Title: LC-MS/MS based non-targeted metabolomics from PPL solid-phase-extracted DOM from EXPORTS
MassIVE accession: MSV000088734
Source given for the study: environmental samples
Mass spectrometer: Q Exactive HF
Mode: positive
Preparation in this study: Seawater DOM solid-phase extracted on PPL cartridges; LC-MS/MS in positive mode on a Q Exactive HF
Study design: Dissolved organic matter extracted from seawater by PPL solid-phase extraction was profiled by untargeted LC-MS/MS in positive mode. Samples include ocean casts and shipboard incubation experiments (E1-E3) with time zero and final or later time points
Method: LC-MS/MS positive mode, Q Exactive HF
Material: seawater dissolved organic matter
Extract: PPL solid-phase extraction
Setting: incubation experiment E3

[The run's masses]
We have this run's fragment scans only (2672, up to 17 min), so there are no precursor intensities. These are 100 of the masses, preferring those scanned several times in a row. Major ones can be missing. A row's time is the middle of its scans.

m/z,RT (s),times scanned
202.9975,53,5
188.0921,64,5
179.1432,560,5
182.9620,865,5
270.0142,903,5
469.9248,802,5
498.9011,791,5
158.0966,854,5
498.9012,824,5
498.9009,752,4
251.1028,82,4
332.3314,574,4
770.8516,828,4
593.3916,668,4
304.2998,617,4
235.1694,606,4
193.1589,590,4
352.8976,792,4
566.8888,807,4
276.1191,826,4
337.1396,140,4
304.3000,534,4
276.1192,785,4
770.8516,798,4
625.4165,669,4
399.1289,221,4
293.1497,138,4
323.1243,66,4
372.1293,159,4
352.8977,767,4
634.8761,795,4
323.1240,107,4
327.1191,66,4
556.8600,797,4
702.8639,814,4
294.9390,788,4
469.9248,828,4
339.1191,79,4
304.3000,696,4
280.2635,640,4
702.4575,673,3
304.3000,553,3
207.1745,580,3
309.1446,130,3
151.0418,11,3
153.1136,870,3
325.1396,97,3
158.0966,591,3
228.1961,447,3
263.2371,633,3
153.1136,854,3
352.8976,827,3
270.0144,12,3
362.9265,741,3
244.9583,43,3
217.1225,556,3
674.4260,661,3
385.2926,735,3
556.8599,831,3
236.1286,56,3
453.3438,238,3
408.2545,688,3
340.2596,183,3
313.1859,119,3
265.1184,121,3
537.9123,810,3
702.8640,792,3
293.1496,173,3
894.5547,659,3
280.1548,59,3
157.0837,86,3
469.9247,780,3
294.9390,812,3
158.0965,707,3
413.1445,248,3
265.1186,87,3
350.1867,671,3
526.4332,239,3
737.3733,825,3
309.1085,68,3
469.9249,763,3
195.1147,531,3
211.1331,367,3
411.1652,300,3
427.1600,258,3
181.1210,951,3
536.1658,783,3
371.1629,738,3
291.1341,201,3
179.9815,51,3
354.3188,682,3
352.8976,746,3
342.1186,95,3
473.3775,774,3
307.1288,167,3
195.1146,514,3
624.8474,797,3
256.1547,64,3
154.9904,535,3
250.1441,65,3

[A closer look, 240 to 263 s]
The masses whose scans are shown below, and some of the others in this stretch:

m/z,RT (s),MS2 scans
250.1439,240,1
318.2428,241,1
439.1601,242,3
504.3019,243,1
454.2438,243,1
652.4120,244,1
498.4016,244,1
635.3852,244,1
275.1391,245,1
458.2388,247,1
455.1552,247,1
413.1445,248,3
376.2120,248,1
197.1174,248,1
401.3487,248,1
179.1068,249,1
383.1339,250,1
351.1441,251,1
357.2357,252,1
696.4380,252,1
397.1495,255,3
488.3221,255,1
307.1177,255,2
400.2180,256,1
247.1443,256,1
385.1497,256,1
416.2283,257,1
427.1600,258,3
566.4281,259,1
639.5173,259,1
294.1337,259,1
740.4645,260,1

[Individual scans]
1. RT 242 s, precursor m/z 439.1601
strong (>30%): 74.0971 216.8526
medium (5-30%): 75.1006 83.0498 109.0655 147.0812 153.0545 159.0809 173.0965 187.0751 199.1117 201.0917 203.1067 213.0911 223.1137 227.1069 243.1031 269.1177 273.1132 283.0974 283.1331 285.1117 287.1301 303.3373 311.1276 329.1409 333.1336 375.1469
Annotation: Best ion formula, uncertain: C21H27O10+.

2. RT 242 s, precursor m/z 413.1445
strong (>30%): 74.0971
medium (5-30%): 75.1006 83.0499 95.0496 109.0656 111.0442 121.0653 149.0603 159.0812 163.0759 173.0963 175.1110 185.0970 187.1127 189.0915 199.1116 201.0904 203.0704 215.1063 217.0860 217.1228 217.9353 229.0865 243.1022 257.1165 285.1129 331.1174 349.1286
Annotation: Best ion formula, uncertain: C19H25O10+. Confidence 0.71.
Annotated peaks: 83.0499 = C5H7O+; 95.0496 = C6H7O+; 109.0656 = C7H9O+; 111.0442 = C6H7O2+; 121.0653 = C8H9O+; 149.0603 = C9H9O2+; 159.0812 = C11H11O+; 163.0759 = C10H11O2+; 173.0963 = C12H13O+; 185.0970 = C13H13O+; 187.1127 = C13H15O+; 189.0915 = C12H13O2+; 199.1116 = C14H15O+; 203.0704 = C12H11O3+; 217.0860 = C13H13O3+; 217.1228 = C14H17O2+; 229.0865 = C14H13O3+; 243.1022 = C15H15O3+; 285.1129 = C17H17O4+; 349.1286 = C18H21O7+ loss of CH2O2 + H2O

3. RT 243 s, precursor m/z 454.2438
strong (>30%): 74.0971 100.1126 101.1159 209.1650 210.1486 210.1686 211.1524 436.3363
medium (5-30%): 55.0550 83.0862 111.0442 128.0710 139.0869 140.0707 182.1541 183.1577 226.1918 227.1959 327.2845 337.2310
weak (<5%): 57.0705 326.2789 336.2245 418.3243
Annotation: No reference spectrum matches. Formula: undetermined. Fragments with one fitting formula: 140.0707 C7H10NO2+, 139.0869 C7H11N2O+, 128.0710 C6H10NO2+, 111.0442 C6H7O2+, 100.1126 C6H14N+, 83.0862 C6H11+, 74.0971 C4H12N+.

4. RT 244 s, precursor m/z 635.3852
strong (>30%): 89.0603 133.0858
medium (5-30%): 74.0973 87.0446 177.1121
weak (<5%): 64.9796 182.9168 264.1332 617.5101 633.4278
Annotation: [M+H]+ of C28H58O15, probably HO-PEG14-OH, OCCOCCOCCOCCOCCOCCOCCOCCOCCOCCOCCOCCOCCOCCO. Confidence 0.81. Likely class: Organooxygen compounds.
Annotated peaks: 87.0446 = C4H7O2+; 89.0603 = C4H9O2+; 133.0858 = C6H13O3+; 177.1121 = C8H17O4+
Chance of each structure for C28H58O15 [M+H]+: HO-PEG14-OH, OCCOCCOCCOCCOCCOCCOCCOCCOCCOCCOCCOCCOCCOCCO, p=0.81; none of these, p=0.19

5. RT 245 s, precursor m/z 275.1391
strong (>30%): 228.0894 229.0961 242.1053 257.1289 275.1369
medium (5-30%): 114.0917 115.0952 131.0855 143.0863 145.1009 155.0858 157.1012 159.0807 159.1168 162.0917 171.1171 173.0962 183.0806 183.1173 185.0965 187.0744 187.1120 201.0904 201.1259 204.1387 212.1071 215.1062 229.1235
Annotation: Likely formula C15H18N2O3 ([M+H]+, ion C15H19N2O3+). Confidence 0.86.
Annotated peaks: 114.0917 = C6H12NO+; 131.0855 = C10H11+; 143.0863 = C11H11+; 145.1009 = C11H13+; 155.0858 = C12H11+; 157.1012 = C12H13+; 159.0807 = C11H11O+; 159.1168 = C12H15+; 162.0917 = C10H12NO+; 171.1171 = C13H15+; 173.0962 = C12H13O+; 183.0806 = C13H11O+ loss of C2H8N2O2; 183.1173 = C14H15+ loss of CH4N2O3; 185.0965 = C13H13O+ loss of C2H6N2O2; 187.1120 = C13H15O+ loss of C2H4N2O2; 204.1387 = C13H18NO+ loss of C2HNO2; 212.1071 = C14H14NO+ loss of CH5NO2; 228.0894 = C13H12N2O2+•; 242.1053 = C14H14N2O2+•; 257.1289 = C15H17N2O2+ loss of H2O; 275.1369 = C15H19N2O3+ (precursor)

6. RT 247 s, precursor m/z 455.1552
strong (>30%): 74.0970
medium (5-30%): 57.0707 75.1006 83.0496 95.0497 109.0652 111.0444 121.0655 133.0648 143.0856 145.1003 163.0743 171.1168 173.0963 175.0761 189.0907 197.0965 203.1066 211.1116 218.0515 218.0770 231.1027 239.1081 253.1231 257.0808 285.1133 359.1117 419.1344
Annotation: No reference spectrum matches. Formula: undetermined. Fragments with one fitting formula: 173.0963 C12H13O+, 143.0856 C11H11+, 133.0648 C9H9O+, 121.0655 C8H9O+, 111.0444 C6H7O2+, 109.0652 C7H9O+, 95.0497 C6H7O+, 83.0496 C5H7O+, 74.0970 C4H12N+.

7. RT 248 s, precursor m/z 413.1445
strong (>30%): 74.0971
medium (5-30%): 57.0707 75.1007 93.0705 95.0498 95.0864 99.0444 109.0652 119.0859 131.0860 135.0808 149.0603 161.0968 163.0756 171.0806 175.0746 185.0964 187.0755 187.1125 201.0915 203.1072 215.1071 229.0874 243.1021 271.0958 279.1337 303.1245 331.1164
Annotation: Likely formula C19H24O10 ([M+H]+, ion C19H25O10+). A better scan would help confirm this. Confidence 0.91.
Annotated peaks: 57.0707 = C4H9+; 93.0705 = C7H9+; 95.0498 = C6H7O+; 95.0864 = C7H11+; 99.0444 = C5H7O2+; 109.0652 = C7H9O+; 119.0859 = C9H11+; 131.0860 = C10H11+; 135.0808 = C9H11O+; 149.0603 = C9H9O2+; 161.0968 = C11H13O+; 163.0756 = C10H11O2+; 171.0806 = C12H11O+; 185.0964 = C13H13O+; 187.0755 = C12H11O2+; 187.1125 = C13H15O+; 201.0915 = C13H13O2+; 203.1072 = C13H15O2+; 215.1071 = C14H15O2+; 229.0874 = C14H13O3+; 243.1021 = C15H15O3+; 303.1245 = C17H19O5+

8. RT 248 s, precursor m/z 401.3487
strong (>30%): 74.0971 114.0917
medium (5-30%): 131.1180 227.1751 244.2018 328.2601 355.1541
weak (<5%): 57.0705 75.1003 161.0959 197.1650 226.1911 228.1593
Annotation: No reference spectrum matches. Tentative formulas, best first: C21H45N4O3+, score 0.13. Fragments with one fitting formula: 131.1180 C6H15N2O+, 114.0917 C6H12NO+, 74.0971 C4H12N+.

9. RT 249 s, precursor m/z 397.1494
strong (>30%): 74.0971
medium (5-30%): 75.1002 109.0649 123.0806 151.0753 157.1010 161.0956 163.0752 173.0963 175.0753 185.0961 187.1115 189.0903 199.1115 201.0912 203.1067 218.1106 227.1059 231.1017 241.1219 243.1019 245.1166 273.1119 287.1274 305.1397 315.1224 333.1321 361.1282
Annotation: Likely formula C19H24O9 ([M+H]+, ion C19H25O9+). Confidence 0.89.
Annotated peaks: 109.0649 = C7H9O+; 123.0806 = C8H11O+; 151.0753 = C9H11O2+; 157.1010 = C12H13+; 163.0752 = C10H11O2+; 173.0963 = C12H13O+; 175.0753 = C11H11O2+; 185.0961 = C13H13O+; 187.1115 = C13H15O+; 199.1115 = C14H15O+; 201.0912 = C13H13O2+; 203.1067 = C13H15O2+; 218.1106 = C17H14+•; 231.1017 = C14H15O3+; 243.1019 = C15H15O3+; 305.1397 = C17H21O5+ loss of C2H4O4; 361.1282 = C19H21O7+ loss of 2 H2O

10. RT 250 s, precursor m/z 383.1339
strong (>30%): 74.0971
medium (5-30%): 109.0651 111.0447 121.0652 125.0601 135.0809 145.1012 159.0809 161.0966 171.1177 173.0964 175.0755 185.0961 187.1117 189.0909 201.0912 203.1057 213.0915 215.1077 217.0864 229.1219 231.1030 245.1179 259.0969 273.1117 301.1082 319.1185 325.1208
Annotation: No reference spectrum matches. Formula: undetermined. Losses from the precursor: CH2O2 + H2O to 319.1185. Fragments with one fitting formula: 171.1177 C13H15+, 145.1012 C11H13+, 135.0809 C9H11O+, 125.0601 C7H9O2+, 121.0652 C8H9O+, 111.0447 C6H7O2+, 109.0651 C7H9O+, 74.0971 C4H12N+.

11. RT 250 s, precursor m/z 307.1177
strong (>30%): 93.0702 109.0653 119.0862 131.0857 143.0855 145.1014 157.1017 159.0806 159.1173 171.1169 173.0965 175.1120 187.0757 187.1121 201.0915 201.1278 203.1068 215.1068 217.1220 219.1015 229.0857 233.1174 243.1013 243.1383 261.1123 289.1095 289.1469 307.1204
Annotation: Likely formula C16H18O6 ([M+H]+, ion C16H19O6+). Confidence 0.79.
Annotated peaks: 93.0702 = C7H9+; 109.0653 = C7H9O+; 119.0862 = C9H11+; 131.0857 = C10H11+; 143.0855 = C11H11+; 145.1014 = C11H13+; 157.1017 = C12H13+; 159.0806 = C11H11O+; 159.1173 = C12H15+; 171.1169 = C13H15+; 173.0965 = C12H13O+; 175.1120 = C12H15O+; 187.0757 = C12H11O2+; 187.1121 = C13H15O+; 201.0915 = C13H13O2+; 201.1278 = C14H17O+; 203.1068 = C13H15O2+; 215.1068 = C14H15O2+ loss of C2H4O4; 219.1015 = C13H15O3+ loss of C3H4O3; 233.1174 = C14H17O3+ loss of C2H2O3; 261.1123 = C15H17O4+ loss of CH2O2; 307.1204 = C16H19O6+ (precursor)

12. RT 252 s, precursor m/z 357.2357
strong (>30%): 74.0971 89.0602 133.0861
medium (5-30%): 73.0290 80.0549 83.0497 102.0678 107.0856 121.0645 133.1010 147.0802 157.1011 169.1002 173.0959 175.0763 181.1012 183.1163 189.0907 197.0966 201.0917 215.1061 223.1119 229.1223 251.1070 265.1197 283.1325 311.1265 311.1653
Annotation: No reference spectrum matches. Formula: undetermined. Fragments with one fitting formula: 133.0861 C6H13O3+, 107.0856 C8H11+, 89.0602 C4H9O2+, 83.0497 C5H7O+, 74.0971 C4H12N+, 73.0290 C3H5O2+.

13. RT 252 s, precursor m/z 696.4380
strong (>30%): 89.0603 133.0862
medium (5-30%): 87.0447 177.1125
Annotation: [M+NH4]+ of C30H62O16, probably HO-PEG15-OH, OCCOCCOCCOCCOCCOCCOCCOCCOCCOCCOCCOCCOCCOCCOCCO. Confidence 0.89. Likely class: Organooxygen compounds.
Annotated peaks: 87.0447 = C4H7O2+; 89.0603 = C4H9O2+; 133.0862 = C6H13O3+; 177.1125 = C8H17O4+
Chance of each structure for C30H62O16 [M+NH4]+: HO-PEG15-OH, OCCOCCOCCOCCOCCOCCOCCOCCOCCOCCOCCOCCOCCOCCOCCO, p=0.89; none of these, p=0.11

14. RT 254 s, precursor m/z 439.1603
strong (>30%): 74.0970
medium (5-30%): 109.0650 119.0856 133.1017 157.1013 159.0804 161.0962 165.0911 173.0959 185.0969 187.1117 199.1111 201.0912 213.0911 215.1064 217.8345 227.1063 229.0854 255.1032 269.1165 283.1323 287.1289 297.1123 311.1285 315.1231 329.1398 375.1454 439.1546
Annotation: Best ion formula, uncertain: C21H27O10+.

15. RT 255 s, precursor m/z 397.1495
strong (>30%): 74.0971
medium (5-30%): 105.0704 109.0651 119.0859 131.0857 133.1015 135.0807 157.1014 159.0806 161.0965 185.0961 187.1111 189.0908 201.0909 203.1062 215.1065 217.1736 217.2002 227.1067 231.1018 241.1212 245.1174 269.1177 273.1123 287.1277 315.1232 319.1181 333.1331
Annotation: Likely formula C19H24O9 ([M+H]+, ion C19H25O9+). Confidence 0.89.
Annotated peaks: 105.0704 = C8H9+; 109.0651 = C7H9O+; 119.0859 = C9H11+; 131.0857 = C10H11+; 133.1015 = C10H13+; 135.0807 = C9H11O+; 157.1014 = C12H13+; 159.0806 = C11H11O+; 161.0965 = C11H13O+; 185.0961 = C13H13O+; 189.0908 = C12H13O2+; 201.0909 = C13H13O2+; 215.1065 = C14H15O2+; 227.1067 = C15H15O2+; 231.1018 = C14H15O3+; 245.1174 = C15H17O3+; 269.1177 = C17H17O3+; 273.1123 = C16H17O4+; 315.1232 = C18H19O5+; 319.1181 = C17H19O6+ loss of C2H6O3

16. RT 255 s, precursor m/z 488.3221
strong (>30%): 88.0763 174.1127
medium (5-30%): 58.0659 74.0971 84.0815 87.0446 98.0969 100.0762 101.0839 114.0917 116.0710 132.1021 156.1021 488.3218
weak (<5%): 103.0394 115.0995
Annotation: Best ion formula, uncertain: C25H46NO8+. Confidence 0.78.
Annotated peaks: 58.0659 = C3H8N+; 74.0971 = C4H12N+; 84.0815 = C5H10N+; 87.0446 = C4H7O2+; 88.0763 = C4H10NO+; 98.0969 = C6H12N+; 100.0762 = C5H10NO+; 103.0394 = C4H7O3+; 114.0917 = C6H12NO+; 116.0710 = C5H10NO2+; 132.1021 = C6H14NO2+; 156.1021 = C8H14NO2+; 174.1127 = C8H16NO3+; 488.3218 = C25H46NO8+ (precursor)

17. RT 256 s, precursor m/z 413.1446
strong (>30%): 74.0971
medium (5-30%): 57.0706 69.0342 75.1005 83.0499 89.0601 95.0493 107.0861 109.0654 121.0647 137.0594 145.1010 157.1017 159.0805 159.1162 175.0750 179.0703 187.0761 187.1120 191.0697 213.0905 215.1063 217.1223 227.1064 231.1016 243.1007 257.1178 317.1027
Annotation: Best ion formula, uncertain: C19H25O10+.

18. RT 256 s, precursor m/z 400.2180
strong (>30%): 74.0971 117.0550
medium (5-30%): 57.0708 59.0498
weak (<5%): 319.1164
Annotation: Best ion formula, uncertain: C16H34NO10+. Confidence 0.78.
Annotated peaks: 57.0708 = C4H9+; 59.0498 = C3H7O+; 117.0550 = C5H9O3+

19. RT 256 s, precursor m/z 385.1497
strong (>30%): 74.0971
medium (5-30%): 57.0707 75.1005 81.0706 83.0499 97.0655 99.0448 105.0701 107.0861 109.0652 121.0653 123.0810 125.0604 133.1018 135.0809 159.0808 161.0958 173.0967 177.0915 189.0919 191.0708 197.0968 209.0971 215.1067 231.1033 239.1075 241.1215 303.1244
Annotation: Best ion formula, uncertain: C18H25O9+. Confidence 0.60.
Annotated peaks: 57.0707 = C4H9+; 81.0706 = C6H9+; 83.0499 = C5H7O+; 97.0655 = C6H9O+; 99.0448 = C5H7O2+; 105.0701 = C8H9+; 107.0861 = C8H11+; 109.0652 = C7H9O+; 121.0653 = C8H9O+; 123.0810 = C8H11O+; 125.0604 = C7H9O2+; 133.1018 = C10H13+; 135.0809 = C9H11O+; 159.0808 = C11H11O+; 161.0958 = C11H13O+; 173.0967 = C12H13O+; 177.0915 = C11H13O2+; 189.0919 = C12H13O2+; 191.0708 = C11H11O3+; 197.0968 = C14H13O+; 209.0971 = C15H13O+; 215.1067 = C14H15O2+; 231.1033 = C14H15O3+; 239.1075 = C16H15O2+; 303.1244 = C17H19O5+

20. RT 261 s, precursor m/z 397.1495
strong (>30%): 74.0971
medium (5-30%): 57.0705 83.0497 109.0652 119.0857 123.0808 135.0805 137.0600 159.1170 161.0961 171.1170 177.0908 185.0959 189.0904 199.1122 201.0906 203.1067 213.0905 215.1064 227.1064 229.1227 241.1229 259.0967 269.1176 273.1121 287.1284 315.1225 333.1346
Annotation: Likely formula C19H24O9 ([M+H]+, ion C19H25O9+). Confidence 0.90.
Annotated peaks: 57.0705 = C4H9+; 83.0497 = C5H7O+; 109.0652 = C7H9O+; 119.0857 = C9H11+; 123.0808 = C8H11O+; 135.0805 = C9H11O+; 137.0600 = C8H9O2+; 159.1170 = C12H15+; 161.0961 = C11H13O+; 171.1170 = C13H15+; 177.0908 = C11H13O2+; 185.0959 = C13H13O+; 199.1122 = C14H15O+; 203.1067 = C13H15O2+; 215.1064 = C14H15O2+; 229.1227 = C15H17O2+; 241.1229 = C16H17O2+; 259.0967 = C15H15O4+; 269.1176 = C17H17O3+; 287.1284 = C17H19O4+; 333.1346 = C18H21O6+ loss of CH2O2 + H2O

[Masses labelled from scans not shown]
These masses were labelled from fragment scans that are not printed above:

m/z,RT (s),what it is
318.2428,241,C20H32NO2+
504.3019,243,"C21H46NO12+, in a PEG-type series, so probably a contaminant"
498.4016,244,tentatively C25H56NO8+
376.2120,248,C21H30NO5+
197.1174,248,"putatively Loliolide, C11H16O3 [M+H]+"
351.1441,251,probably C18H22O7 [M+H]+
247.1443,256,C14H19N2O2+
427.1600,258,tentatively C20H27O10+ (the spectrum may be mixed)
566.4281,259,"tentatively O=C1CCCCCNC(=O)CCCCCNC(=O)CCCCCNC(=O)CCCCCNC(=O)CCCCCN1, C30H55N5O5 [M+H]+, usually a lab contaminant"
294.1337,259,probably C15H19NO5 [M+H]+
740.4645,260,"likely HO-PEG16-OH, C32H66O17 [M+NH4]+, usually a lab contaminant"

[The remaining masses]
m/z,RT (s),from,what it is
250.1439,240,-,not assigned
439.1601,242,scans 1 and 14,tentatively C21H27O10+
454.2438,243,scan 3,not assigned
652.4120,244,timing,"probably [M+NH4]+ of the molecule that gives 635.3852 (likely HO-PEG14-OH), usually a lab contaminant"
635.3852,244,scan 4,"likely HO-PEG14-OH, C28H58O15 [M+H]+, usually a lab contaminant"
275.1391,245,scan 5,probably C15H18N2O3 [M+H]+
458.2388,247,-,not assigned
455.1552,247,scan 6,not assigned
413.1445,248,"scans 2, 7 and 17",probably C19H24O10 [M+H]+
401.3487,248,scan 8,not assigned
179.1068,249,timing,probably [M+H-H2O]+ of the molecule that gives 197.1174 (putatively Loliolide)
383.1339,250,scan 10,not assigned
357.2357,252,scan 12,not assigned
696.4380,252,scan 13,"likely HO-PEG15-OH, C30H62O16 [M+NH4]+, usually a lab contaminant"
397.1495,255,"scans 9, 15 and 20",probably C19H24O9 [M+H]+
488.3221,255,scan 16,tentatively C25H46NO8+
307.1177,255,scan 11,probably C16H18O6 [M+H]+
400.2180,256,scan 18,tentatively C16H34NO10+
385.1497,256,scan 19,tentatively C18H25O9+
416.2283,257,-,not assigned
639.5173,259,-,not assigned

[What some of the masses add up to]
- At 244 s, 2 masses probably come from one molecule, likely HO-PEG14-OH (C28H58O15), usually a lab contaminant: 635.3852 [M+H]+ and 652.4120 [M+NH4]+.
- At 248 s, 2 masses probably come from one molecule, putatively Loliolide (C11H16O3): 197.1174 [M+H]+ and 179.1068 [M+H-H2O]+.